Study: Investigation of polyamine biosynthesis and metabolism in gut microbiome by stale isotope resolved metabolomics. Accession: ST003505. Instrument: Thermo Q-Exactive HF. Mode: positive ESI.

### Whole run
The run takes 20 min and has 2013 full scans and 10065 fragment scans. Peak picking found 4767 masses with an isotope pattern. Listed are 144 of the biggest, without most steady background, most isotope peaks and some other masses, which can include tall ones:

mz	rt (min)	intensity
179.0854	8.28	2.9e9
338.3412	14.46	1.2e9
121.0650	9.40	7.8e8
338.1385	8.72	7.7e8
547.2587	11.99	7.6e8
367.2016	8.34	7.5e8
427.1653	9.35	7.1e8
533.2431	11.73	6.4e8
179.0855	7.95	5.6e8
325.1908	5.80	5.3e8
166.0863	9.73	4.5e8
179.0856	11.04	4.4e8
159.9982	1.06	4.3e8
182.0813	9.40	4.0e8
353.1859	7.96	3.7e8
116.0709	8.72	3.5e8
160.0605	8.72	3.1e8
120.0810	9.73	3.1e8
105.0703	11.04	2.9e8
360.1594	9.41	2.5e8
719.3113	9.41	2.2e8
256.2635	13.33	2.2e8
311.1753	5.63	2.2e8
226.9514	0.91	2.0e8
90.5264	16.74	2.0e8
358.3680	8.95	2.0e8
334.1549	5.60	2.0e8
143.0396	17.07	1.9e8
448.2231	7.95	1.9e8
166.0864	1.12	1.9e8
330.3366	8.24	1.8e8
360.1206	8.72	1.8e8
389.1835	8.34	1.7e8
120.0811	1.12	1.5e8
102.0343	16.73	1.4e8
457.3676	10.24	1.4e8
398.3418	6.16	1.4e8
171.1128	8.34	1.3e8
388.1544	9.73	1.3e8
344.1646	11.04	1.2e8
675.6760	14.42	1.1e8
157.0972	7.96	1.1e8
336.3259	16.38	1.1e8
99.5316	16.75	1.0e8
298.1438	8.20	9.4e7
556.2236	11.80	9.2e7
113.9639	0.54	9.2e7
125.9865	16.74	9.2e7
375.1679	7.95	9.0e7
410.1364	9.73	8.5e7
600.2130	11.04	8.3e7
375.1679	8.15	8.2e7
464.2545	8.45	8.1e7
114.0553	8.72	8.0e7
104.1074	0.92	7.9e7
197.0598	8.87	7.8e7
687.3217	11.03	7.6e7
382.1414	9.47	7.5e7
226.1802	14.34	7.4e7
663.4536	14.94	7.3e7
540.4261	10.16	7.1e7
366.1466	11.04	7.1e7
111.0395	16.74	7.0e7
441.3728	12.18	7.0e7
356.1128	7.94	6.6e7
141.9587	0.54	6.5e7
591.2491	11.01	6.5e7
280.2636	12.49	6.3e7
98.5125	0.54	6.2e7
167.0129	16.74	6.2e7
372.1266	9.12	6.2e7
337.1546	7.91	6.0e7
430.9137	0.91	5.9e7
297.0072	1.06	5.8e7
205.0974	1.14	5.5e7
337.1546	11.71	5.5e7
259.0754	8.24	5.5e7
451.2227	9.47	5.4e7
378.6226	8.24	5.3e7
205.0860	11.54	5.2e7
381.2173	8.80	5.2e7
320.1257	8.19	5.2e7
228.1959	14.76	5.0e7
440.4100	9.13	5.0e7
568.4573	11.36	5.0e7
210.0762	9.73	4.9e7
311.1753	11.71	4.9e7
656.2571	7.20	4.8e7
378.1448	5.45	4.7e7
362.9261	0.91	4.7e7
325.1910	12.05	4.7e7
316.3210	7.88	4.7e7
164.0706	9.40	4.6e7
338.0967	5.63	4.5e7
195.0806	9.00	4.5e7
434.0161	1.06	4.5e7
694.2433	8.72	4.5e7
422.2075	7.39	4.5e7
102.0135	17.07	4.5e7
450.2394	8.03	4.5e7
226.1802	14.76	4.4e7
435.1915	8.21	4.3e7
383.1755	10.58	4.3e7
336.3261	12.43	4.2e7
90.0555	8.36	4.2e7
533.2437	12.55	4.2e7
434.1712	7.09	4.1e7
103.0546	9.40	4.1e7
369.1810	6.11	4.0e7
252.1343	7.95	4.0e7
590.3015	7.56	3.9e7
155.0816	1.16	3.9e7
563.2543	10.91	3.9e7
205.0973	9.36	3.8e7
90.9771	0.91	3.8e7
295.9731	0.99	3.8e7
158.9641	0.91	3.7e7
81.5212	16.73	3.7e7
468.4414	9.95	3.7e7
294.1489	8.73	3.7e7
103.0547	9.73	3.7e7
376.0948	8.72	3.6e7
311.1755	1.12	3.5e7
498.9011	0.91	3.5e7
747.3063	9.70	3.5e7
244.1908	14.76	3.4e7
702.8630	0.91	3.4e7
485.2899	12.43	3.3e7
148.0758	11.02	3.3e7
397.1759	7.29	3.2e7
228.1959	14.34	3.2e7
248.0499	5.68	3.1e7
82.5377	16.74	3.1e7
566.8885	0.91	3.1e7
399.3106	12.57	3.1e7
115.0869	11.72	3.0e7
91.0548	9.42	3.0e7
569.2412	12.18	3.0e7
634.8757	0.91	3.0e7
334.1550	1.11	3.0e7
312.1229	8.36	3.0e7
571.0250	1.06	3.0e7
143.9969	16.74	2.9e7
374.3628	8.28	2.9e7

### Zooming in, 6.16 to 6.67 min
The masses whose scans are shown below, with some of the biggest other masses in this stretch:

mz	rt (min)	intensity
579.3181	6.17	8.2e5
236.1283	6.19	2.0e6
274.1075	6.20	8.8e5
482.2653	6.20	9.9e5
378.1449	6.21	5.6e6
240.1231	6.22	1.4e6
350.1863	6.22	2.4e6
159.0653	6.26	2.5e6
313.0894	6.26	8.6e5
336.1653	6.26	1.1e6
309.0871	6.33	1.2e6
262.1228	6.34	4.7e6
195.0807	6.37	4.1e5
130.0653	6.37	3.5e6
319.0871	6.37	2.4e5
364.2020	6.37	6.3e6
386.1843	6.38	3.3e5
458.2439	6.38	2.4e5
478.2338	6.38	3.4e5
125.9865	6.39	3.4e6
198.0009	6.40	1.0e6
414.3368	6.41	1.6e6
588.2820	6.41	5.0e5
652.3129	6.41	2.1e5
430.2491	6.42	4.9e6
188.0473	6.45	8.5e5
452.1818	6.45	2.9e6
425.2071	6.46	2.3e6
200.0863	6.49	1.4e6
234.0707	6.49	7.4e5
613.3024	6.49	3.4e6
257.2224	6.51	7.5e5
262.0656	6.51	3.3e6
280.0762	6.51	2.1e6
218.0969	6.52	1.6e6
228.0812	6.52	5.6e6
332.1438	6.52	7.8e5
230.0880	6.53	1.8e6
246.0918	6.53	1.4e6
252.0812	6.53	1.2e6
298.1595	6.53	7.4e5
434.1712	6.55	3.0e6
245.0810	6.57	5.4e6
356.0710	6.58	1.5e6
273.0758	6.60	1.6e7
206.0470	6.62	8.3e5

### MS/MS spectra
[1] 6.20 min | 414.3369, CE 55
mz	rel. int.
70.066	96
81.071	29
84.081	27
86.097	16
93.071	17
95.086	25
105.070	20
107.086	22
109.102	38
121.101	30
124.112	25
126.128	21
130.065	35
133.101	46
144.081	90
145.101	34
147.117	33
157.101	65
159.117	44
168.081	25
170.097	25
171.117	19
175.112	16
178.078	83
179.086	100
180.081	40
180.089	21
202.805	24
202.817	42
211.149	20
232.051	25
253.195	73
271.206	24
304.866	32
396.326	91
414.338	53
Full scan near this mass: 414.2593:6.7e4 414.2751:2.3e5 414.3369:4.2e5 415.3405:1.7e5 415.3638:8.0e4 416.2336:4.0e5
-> [M+H]+ of C27H43NO2; a weak lead is Solasodine, CC1CCC2(NC1)OC1CC3C4CC=C5CC(O)CCC5(C)C4CCC3(C)C1C2C or something close to it.
Peak formulas, by exact mass:
- m/z 70.066 C4H8N+
- m/z 81.071 C6H9+
- m/z 84.081 C5H10N+
- m/z 86.097 C5H12N+
- m/z 93.071 C7H9+
- m/z 95.086 C7H11+
- m/z 105.070 C8H9+
- m/z 107.086 C8H11+
- m/z 109.102 C8H13+
- m/z 121.101 C9H13+
- m/z 124.112 C8H14N+
- m/z 126.128 C8H16N+
- m/z 130.065 C9H8N+
- m/z 133.101 C10H13+
- m/z 144.081 C10H10N+
- m/z 145.101 C11H13+
- m/z 147.117 C11H15+
- m/z 157.101 C12H13+
- m/z 159.117 C12H15+
- m/z 168.081 C12H10N+
- m/z 170.097 C12H12N+
- m/z 171.117 C13H15+
- m/z 175.112 C12H15O+
- m/z 178.078 C14H10+•
- m/z 179.086 C14H11+
- m/z 180.081 C13H10N+
- m/z 211.149 C16H19+
- m/z 271.206 C19H27O+
- m/z 414.338 C27H44NO2+ (precursor)
Ranked candidates for C27H43NO2 [M+H]+:
- Solasodine, CC1CCC2(NC1)OC1CC3C4CC=C5CC(O)CCC5(C)C4CCC3(C)C1C2C 20%
- CC1=C(CCC(C)CN)OC2CC3C4CC=C5CC(O)CCC5(C)C4CCC3(C)C12 4%
- other 76%

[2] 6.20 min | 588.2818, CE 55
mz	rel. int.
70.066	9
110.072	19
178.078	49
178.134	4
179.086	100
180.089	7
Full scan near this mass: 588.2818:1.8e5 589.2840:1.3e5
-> Tentative composition C32H38N5O6+.
Peak formulas, by exact mass:
- m/z 70.066 C4H8N+
- m/z 110.072 C5H8N3+
- m/z 178.078 C14H10+•
- m/z 178.134 C10H16N3+
- m/z 179.086 C14H11+

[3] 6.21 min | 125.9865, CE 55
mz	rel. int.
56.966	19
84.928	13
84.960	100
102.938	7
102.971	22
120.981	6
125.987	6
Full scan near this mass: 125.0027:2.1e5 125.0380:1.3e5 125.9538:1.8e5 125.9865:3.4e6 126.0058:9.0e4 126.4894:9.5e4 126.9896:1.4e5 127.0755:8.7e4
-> Probably not a sample metabolite as such: calcium adduct ion, CaC3H4NO2+.

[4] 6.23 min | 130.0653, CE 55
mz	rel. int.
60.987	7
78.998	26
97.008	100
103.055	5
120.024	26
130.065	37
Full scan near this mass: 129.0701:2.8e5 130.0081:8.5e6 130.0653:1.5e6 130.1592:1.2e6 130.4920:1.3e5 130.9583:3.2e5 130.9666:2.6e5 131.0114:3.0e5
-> The ion is C9H8N+. Some main peaks are unassigned, so the spectrum may be mixed. The spectrum may be mixed.

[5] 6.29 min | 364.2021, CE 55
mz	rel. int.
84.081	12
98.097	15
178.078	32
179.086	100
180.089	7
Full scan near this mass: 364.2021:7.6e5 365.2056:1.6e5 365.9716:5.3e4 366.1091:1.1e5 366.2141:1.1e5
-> Tentative composition C22H26N3O2+.
Peak formulas, by exact mass:
- m/z 84.081 C5H10N+
- m/z 98.097 C6H12N+
- m/z 178.078 C14H10+•
- m/z 179.086 C14H11+

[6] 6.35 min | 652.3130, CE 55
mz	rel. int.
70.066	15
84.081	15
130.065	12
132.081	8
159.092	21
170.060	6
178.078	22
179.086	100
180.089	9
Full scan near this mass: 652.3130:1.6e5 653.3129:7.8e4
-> By mass alone: 159.092 C10H11N2+, 132.081 C9H10N+, 130.065 C9H8N+, 84.081 C5H10N+, 70.066 C4H8N+. Possible markers: 159.092 (tryptophan immonium), 70.066 (proline immonium). Tentative formulas, best first: C37H42N5O6+ 0.12. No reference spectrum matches.

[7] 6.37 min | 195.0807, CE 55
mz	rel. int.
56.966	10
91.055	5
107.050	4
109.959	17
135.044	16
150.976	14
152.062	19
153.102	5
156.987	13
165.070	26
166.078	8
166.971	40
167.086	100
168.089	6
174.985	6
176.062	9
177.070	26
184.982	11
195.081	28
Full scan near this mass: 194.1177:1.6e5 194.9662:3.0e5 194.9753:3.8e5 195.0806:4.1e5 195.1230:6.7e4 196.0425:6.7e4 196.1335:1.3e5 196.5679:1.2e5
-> The ion is C14H11O+.
Peak formulas, by exact mass:
- m/z 91.055 C7H7+
- m/z 107.050 C7H7O+ (C7H4 lost)
- m/z 152.062 C12H8+•
- m/z 165.070 C13H9+ (CH2O lost)
- m/z 167.086 C13H11+ (CO lost)
- m/z 177.070 C14H9+ (H2O lost)
- m/z 195.081 C14H11O+ (precursor)

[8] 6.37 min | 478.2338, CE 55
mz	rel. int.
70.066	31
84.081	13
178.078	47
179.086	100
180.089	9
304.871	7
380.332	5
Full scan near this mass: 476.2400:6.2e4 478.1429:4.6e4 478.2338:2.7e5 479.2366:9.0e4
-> Tentative composition C27H32N3O5+.
Peak formulas, by exact mass:
- m/z 70.066 C4H8N+
- m/z 84.081 C5H10N+
- m/z 178.078 C14H10+•
- m/z 179.086 C14H11+

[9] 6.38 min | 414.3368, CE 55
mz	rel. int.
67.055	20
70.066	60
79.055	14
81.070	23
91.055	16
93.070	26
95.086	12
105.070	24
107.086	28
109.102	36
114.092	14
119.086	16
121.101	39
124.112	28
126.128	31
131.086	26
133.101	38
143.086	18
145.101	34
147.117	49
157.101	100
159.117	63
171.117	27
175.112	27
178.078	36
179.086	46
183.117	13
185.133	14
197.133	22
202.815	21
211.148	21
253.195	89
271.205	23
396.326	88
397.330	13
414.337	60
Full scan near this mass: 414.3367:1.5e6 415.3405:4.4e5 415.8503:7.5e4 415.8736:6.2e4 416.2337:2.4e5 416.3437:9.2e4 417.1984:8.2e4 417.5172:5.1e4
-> Solasodine, C27H43NO2, [M+H]+, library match (level 2). SMILES CC1CCC2(NC1)OC1CC3C4CC=C5CC(O)CCC5(C)C4CCC3(C)C1C2C.
Peak formulas, by exact mass:
- m/z 67.055 C5H7+
- m/z 70.066 C4H8N+
- m/z 79.055 C6H7+
- m/z 81.070 C6H9+
- m/z 91.055 C7H7+
- m/z 93.070 C7H9+
- m/z 95.086 C7H11+
- m/z 105.070 C8H9+
- m/z 107.086 C8H11+
- m/z 109.102 C8H13+
- m/z 114.092 C6H12NO+
- m/z 119.086 C9H11+
- m/z 121.101 C9H13+
- m/z 124.112 C8H14N+
- m/z 126.128 C8H16N+
- m/z 131.086 C10H11+
- m/z 133.101 C10H13+
- m/z 143.086 C11H11+
- m/z 145.101 C11H13+
- m/z 147.117 C11H15+
- m/z 157.101 C12H13+
- m/z 159.117 C12H15+
- m/z 171.117 C13H15+
- m/z 175.112 C12H15O+
- m/z 183.117 C14H15+
- m/z 185.133 C14H17+
- m/z 197.133 C15H17+
- m/z 211.148 C16H19+
- m/z 253.195 C19H25+
- m/z 414.337 C27H44NO2+ (precursor)

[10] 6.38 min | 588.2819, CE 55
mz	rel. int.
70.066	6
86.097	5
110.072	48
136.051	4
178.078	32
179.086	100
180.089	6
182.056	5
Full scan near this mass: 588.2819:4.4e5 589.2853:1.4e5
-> Tentative composition C32H38N5O6+.
Peak formulas, by exact mass:
- m/z 70.066 C4H8N+
- m/z 86.097 C5H12N+
- m/z 110.072 C5H8N3+
- m/z 136.051 C6H6N3O+
- m/z 178.078 C14H10+•
- m/z 179.086 C14H11+
- m/z 182.056 C7H8N3O3+

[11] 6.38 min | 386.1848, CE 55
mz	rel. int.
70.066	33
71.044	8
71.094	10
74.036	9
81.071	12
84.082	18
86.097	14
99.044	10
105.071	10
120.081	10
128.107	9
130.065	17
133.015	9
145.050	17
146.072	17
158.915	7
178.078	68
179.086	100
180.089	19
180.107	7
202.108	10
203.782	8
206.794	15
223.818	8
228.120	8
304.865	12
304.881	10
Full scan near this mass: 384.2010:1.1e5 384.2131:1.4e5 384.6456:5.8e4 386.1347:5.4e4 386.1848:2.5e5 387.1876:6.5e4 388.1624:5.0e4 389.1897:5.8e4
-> By mass alone: 146.072 C8H8N3+, 130.065 C9H8N+, 128.107 C7H14NO+, 120.081 C8H10N+, 105.071 C8H9+, 99.044 C5H7O2+, 86.097 C5H12N+, 84.082 C5H10N+, 81.071 C6H9+. Possible markers: 130.065 (indole methylene), 84.082 (lysine or pipecolate immonium). No confident formula. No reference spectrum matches.

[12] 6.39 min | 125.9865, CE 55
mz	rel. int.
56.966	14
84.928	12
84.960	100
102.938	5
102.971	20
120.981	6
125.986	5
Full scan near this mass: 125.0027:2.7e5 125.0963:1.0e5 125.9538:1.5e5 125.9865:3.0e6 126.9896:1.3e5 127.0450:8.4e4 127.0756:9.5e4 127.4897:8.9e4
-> Probably not a sample metabolite as such: calcium adduct ion, CaC3H4NO2+.

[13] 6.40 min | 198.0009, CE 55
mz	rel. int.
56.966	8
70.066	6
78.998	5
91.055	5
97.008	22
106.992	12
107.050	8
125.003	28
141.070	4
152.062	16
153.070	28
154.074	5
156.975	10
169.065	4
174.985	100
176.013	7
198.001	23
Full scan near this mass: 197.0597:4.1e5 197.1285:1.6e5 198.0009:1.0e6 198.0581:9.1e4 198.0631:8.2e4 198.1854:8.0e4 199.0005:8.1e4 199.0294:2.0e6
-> Probably not a sample metabolite as such: calcium adduct ion, CaC5H8N3OS+.

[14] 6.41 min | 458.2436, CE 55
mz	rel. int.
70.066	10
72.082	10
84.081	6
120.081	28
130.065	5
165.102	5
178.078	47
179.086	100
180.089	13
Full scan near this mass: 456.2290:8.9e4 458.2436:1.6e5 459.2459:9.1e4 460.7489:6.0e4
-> Tentative composition C28H32N3O3+.
Peak formulas, by exact mass:
- m/z 70.066 C4H8N+
- m/z 72.082 C4H10N+
- m/z 84.081 C5H10N+
- m/z 120.081 C8H10N+
- m/z 130.065 C9H8N+
- m/z 165.102 C9H13N2O+
- m/z 178.078 C14H10+•
- m/z 179.086 C14H11+

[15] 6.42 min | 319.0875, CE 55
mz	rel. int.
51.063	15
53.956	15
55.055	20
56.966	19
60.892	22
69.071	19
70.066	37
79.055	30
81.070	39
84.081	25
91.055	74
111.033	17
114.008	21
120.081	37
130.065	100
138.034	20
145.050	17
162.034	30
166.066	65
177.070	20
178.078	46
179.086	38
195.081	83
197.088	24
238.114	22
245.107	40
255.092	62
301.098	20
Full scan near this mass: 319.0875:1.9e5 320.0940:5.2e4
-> By mass alone: 130.065 C9H8N+, 120.081 C8H10N+, 91.055 C7H7+, 84.081 C5H10N+, 81.070 C6H9+, 79.055 C6H7+, 70.066 C4H8N+. Possible markers: 130.065 (indole methylene), 120.081 (phenylalanine immonium), 91.055 (benzyl or tropylium). No confident formula. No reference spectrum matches.

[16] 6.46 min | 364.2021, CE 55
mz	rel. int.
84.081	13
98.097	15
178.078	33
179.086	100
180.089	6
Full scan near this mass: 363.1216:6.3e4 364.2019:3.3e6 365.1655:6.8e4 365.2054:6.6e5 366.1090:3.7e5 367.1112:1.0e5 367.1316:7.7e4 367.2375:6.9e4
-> Tentative composition C22H26N3O2+.
Peak formulas, by exact mass:
- m/z 84.081 C5H10N+
- m/z 98.097 C6H12N+
- m/z 178.078 C14H10+•
- m/z 179.086 C14H11+

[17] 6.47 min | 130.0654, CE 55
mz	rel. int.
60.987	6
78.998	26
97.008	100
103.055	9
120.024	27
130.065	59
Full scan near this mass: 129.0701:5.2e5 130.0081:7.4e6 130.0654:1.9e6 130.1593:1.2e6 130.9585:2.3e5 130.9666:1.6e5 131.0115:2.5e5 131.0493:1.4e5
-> The ion is C9H8N+. Some main peaks are unassigned, so the spectrum may be mixed. The spectrum may be mixed.

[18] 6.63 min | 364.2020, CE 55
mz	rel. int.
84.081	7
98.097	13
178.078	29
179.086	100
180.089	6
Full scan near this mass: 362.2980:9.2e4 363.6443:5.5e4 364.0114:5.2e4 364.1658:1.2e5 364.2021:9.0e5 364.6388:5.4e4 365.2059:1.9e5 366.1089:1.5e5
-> Tentative composition C22H26N3O2+.
Peak formulas, by exact mass:
- m/z 84.081 C5H10N+
- m/z 98.097 C6H12N+
- m/z 178.078 C14H10+•
- m/z 179.086 C14H11+

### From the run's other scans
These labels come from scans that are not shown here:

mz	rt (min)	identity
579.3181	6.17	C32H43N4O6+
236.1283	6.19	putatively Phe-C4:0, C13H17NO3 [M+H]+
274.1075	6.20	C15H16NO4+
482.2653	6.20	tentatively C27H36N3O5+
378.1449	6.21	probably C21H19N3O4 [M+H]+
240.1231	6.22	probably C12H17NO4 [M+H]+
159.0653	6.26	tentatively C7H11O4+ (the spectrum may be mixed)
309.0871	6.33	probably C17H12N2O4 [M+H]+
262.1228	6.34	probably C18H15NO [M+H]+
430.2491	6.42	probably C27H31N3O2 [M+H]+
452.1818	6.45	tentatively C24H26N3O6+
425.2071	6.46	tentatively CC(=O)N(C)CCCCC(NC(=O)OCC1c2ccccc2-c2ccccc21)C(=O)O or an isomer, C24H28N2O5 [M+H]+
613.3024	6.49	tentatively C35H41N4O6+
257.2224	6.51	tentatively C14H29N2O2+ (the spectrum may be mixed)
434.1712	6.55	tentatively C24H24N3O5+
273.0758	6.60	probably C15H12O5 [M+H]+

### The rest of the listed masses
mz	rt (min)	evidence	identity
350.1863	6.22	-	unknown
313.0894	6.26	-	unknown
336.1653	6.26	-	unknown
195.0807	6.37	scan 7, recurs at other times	C14H11O+ (perhaps background, or a peak's tail)
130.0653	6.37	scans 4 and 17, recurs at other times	probably C9H8N+ (the spectrum may be mixed) (perhaps background, or a peak's tail)
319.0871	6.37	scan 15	unknown
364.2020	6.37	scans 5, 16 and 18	tentatively C22H26N3O2+
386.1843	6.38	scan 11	unknown
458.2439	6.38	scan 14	tentatively C28H32N3O3+
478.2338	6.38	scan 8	tentatively C27H32N3O5+
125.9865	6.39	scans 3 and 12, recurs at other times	probably a calcium adduct ion (perhaps background, or a peak's tail)
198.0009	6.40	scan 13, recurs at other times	probably a calcium adduct ion (perhaps background, or a peak's tail)
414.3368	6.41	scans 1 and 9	putatively Solasodine, C27H43NO2 [M+H]+
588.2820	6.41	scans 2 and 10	tentatively C32H38N5O6+
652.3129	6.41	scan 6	unknown
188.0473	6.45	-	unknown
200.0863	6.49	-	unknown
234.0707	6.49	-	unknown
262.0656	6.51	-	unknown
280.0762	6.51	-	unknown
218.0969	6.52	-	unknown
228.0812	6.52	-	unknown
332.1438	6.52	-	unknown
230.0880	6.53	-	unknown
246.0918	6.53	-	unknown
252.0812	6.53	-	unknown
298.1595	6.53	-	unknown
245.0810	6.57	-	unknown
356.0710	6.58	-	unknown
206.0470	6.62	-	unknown